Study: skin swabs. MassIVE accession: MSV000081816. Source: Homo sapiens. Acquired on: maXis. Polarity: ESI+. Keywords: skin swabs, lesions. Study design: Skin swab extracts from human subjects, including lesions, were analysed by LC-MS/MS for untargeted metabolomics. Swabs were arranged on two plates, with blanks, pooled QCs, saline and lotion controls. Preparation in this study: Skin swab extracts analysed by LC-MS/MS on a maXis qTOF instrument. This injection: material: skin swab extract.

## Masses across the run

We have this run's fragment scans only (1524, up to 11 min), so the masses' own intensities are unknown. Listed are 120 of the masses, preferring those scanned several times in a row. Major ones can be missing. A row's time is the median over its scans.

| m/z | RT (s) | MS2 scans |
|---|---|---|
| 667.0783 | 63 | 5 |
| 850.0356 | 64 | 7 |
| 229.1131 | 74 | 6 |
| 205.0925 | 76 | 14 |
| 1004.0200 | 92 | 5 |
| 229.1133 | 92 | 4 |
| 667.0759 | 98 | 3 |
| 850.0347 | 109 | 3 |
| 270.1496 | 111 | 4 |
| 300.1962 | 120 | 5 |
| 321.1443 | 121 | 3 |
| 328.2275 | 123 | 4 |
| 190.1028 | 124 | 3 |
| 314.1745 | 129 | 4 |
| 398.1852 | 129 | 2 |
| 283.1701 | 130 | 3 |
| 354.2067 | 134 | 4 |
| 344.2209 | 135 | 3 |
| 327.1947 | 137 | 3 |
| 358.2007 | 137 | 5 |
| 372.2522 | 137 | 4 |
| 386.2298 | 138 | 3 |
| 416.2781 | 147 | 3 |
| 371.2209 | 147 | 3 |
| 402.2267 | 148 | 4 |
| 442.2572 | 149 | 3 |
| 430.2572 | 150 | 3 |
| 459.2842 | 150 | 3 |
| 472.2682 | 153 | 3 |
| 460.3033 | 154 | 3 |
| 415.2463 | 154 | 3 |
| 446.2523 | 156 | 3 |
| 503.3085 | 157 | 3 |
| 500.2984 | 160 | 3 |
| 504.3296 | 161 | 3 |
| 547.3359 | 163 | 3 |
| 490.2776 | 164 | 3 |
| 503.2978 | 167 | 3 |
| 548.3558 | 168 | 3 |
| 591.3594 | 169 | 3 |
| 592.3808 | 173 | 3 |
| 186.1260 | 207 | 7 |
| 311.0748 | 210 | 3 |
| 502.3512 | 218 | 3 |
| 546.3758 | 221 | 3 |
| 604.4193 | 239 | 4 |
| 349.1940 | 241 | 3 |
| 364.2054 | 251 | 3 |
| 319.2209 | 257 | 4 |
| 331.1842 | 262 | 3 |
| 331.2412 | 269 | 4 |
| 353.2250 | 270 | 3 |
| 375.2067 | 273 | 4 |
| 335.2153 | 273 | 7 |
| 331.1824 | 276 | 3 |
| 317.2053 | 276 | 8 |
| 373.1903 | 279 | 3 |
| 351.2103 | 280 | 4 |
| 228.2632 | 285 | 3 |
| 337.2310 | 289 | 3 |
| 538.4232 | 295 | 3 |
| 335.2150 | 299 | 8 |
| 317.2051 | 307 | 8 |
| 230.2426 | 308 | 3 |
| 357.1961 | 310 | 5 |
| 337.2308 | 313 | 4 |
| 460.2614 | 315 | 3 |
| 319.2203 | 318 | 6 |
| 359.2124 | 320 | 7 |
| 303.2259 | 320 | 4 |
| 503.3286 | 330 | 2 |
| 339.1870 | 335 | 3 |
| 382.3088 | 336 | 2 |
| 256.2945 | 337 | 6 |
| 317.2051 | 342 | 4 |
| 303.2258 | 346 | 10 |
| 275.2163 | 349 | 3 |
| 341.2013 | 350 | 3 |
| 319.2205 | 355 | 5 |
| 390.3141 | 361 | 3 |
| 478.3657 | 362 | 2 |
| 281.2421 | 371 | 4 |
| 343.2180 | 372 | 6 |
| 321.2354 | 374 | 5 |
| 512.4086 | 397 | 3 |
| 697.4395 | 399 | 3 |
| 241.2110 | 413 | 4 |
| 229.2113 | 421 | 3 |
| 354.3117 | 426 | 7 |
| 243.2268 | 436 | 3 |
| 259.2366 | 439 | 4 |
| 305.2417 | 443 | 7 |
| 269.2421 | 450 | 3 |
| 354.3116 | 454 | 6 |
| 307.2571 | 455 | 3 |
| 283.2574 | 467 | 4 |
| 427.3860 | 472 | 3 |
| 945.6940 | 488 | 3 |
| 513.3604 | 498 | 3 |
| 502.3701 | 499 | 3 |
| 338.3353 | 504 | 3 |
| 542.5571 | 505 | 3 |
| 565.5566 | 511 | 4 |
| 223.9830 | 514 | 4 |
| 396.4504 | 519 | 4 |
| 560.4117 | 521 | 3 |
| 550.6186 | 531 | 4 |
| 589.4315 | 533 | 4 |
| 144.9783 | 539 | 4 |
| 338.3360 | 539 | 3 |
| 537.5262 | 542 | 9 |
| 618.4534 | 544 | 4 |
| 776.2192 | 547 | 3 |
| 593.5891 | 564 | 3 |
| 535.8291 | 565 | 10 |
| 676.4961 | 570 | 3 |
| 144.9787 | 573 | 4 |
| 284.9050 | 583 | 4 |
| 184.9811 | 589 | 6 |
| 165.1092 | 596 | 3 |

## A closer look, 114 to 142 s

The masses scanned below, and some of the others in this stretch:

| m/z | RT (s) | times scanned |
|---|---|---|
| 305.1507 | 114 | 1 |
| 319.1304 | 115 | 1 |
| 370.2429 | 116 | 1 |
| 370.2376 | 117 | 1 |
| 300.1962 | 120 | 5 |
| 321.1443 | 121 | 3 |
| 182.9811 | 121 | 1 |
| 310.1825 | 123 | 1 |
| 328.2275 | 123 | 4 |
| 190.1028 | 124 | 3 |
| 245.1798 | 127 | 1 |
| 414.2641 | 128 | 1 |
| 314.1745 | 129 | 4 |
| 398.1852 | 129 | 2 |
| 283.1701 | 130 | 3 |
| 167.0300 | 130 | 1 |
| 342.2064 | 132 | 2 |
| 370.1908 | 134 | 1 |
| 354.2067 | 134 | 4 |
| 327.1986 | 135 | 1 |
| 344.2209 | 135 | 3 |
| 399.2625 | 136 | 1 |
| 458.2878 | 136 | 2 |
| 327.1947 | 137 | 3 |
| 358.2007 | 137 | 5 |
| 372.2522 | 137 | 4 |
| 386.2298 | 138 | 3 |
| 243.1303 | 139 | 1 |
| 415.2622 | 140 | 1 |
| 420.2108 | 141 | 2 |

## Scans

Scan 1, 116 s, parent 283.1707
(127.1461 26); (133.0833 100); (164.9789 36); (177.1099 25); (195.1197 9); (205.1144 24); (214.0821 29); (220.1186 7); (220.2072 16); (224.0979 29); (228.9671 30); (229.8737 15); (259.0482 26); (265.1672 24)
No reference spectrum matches. Formula: undetermined. Losses from the precursor: C3H9N to 224.0979. Low-mass fragments fit 127.1461 C9H19+.

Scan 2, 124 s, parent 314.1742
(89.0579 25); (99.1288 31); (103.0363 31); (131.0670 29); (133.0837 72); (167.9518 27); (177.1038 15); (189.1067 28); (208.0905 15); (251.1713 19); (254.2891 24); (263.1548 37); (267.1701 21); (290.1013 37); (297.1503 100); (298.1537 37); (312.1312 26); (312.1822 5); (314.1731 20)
Ion formula C19H24NO3+; adduct and structure open. This scan alone may not settle the call. Some main peaks are unassigned, so the spectrum may be mixed.

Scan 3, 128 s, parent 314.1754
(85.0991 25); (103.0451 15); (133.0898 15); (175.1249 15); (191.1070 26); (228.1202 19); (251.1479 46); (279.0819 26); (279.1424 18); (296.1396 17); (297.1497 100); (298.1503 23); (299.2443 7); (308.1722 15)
Tentative composition C19H24NO3+.

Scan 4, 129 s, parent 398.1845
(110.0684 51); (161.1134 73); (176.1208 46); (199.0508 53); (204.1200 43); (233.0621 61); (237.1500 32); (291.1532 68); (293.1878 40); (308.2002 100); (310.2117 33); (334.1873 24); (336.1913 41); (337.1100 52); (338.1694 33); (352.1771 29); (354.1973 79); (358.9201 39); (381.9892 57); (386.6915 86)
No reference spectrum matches. Formula: undetermined. Losses from the precursor: CO2 to 354.1973, CH2O2 to 352.1771.

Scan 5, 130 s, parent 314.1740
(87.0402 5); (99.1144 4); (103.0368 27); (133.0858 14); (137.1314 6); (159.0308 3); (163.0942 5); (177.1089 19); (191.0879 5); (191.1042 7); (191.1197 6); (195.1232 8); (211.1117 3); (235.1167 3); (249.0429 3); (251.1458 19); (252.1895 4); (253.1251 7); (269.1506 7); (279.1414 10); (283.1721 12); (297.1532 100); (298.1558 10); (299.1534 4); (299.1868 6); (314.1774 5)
Tentative composition C19H24NO3+. Some main peaks are unassigned, so the spectrum may be mixed.

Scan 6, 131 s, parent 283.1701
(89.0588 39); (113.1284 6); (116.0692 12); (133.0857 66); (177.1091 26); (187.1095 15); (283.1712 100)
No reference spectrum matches. Formula: undetermined. Low-mass fragments fit 116.0692 C5H10NO2+, 89.0588 C4H9O2+.

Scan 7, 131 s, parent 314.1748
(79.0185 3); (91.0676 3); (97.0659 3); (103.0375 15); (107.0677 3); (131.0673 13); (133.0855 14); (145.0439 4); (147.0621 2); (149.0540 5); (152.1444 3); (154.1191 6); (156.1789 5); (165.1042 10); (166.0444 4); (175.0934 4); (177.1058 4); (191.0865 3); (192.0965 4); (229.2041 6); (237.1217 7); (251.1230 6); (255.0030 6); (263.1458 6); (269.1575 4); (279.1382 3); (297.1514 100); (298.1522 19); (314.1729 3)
Ion formula C19H24NO3+; adduct and structure open. This scan alone may not settle the call. (p = 0.90).
Annotated peaks:
- 103.0375 = C4H7O3+
- 297.1514 = C19H21O3+
- 314.1729 = C19H24NO3+ precursor

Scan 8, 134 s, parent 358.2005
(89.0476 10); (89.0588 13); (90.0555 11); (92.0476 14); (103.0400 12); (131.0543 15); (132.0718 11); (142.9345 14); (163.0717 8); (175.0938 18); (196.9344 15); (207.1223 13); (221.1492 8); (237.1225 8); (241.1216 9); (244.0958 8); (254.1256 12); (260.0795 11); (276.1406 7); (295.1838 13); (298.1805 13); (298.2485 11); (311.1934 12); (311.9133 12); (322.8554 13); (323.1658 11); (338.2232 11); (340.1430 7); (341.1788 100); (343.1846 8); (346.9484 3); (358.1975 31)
Tentative composition C21H28NO4+. This scan alone may not settle the call.

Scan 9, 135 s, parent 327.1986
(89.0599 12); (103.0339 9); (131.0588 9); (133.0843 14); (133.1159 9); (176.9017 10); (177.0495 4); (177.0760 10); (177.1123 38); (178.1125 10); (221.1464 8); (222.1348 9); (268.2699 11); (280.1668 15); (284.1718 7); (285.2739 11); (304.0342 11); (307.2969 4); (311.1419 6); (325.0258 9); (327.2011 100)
Tentatively heptaethylene glycol, OCCOCCOCCOCCOCCOCCOCCO or a related isomer (C14H30O8, [M+H]+).

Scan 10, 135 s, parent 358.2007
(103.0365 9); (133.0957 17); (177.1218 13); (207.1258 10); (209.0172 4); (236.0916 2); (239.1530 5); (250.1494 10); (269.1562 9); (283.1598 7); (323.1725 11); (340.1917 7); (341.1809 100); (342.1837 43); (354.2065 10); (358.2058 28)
Tentative composition C21H28NO4+. This scan alone may not settle the call. Some main peaks are unassigned, so the spectrum may be mixed.

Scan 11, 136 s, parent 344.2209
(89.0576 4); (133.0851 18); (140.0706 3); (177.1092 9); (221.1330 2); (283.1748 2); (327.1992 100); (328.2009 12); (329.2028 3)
Tentative composition C18H34NO3S+. Another ion of the same compound would help confirm this. (p = 0.59).
Annotated peaks:
- 327.1992 = C18H31O3S+

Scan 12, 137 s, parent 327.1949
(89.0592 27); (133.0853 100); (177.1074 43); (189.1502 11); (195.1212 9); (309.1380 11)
Tentatively Dodecylbenzenesulfonic acid, CCCCCCCCCCCCc1ccc(S(=O)(=O)O)cc1 or a related isomer (C18H30O3S, [M+H]+). This scan alone may not settle the call. (p = 0.51).
Possible structures for C18H30O3S [M+H]+ (probability):
- Dodecylbenzenesulfonic acid, CCCCCCCCCCCCc1ccc(S(=O)(=O)O)cc1, p=0.27
- something else, p=0.73
Annotated peaks:
- 189.1502 = C10H21O3+
- 195.1212 = C12H19S+

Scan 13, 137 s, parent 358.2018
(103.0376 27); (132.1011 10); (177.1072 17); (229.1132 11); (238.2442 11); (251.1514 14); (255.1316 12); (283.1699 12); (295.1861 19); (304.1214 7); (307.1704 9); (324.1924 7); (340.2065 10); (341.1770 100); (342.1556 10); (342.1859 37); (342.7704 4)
Tentative composition C21H28NO4+. This scan alone may not settle the call. (p = 0.79).
Annotated peaks:
- 103.0376 = C4H7O3+
- 132.1011 = C6H14NO2+
- 283.1699 = C19H23O2+
- 341.1770 = C21H25O4+

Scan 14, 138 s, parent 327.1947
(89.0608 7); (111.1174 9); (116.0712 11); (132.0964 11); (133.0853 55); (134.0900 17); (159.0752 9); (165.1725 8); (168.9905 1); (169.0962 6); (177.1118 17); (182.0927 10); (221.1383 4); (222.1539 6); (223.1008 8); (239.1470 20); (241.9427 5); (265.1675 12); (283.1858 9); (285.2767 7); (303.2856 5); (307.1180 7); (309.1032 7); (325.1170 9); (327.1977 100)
Tentative composition C18H31O3S+. This scan alone may not settle the call.

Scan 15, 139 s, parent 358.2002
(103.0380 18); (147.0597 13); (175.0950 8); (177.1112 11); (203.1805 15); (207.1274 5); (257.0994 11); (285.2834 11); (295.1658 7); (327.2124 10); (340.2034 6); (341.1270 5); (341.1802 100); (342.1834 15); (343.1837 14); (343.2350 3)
Tentative composition C21H28NO4+. This scan alone may not settle the call. Some main peaks are unassigned, so the spectrum may be mixed.

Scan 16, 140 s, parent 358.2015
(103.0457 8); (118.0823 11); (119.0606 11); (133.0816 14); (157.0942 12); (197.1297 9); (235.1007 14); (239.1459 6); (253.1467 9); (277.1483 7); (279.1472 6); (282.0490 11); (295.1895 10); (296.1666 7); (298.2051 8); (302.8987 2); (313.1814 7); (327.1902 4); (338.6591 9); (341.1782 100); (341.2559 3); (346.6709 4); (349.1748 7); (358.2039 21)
Tentative composition C21H28NO4+. This scan alone may not settle the call. (p = 0.77).
Annotated peaks:
- 296.1666 = C19H22NO2+
- 313.1814 = C20H25O3+
- 341.1782 = C21H25O4+
- 358.2039 = C21H28NO4+ precursor

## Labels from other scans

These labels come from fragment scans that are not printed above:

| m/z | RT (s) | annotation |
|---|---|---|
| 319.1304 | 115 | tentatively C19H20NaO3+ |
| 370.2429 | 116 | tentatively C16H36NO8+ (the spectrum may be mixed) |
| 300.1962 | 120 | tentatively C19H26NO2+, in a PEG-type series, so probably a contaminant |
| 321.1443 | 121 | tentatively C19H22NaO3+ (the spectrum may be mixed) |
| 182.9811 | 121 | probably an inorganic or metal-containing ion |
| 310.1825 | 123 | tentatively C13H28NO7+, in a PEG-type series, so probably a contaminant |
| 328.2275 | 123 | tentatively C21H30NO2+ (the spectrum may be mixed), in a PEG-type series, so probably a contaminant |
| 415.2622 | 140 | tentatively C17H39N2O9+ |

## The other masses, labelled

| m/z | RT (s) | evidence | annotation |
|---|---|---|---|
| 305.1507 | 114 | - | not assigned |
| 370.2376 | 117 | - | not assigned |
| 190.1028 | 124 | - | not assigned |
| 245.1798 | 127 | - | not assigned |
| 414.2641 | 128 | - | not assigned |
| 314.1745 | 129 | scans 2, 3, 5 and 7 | probably C19H24NO3+ (the spectrum may be mixed), in a PEG-type series, so probably a contaminant |
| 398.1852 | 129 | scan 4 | not assigned |
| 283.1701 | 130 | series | probably a PEG-type polymer or detergent, in a series with steps of C2H4O |
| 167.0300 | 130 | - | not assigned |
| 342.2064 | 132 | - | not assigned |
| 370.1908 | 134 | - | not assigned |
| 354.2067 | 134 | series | probably a PEG-type polymer or detergent, in a series with steps of C2H4O |
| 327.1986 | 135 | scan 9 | tentatively heptaethylene glycol or an isomer, C14H30O8 [M+H]+, usually a lab contaminant |
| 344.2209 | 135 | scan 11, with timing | probably [M+NH4]+ of the molecule that gives 327.1947 (tentatively Dodecylbenzenesulfonic acid or an isomer), usually a lab contaminant |
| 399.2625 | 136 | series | probably a PEG-type polymer or detergent, in a series with steps of C2H4O |
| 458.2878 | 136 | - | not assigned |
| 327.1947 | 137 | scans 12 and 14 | tentatively Dodecylbenzenesulfonic acid or an isomer, C18H30O3S [M+H]+, usually a lab contaminant |
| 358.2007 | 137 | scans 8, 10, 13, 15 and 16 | tentatively C21H28NO4+, in a PEG-type series, so probably a contaminant |
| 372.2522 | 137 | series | probably a PEG-type polymer or detergent, in a series with steps of C2H4O |
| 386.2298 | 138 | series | probably a PEG-type polymer or detergent, in a series with steps of C2H4O |
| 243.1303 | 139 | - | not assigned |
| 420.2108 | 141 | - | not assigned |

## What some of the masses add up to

- At 137 s, 2 masses probably come from one molecule, tentatively Dodecylbenzenesulfonic acid or an isomer (C18H30O3S), usually a lab contaminant: 327.1947 [M+H]+ and 344.2209 [M+NH4]+.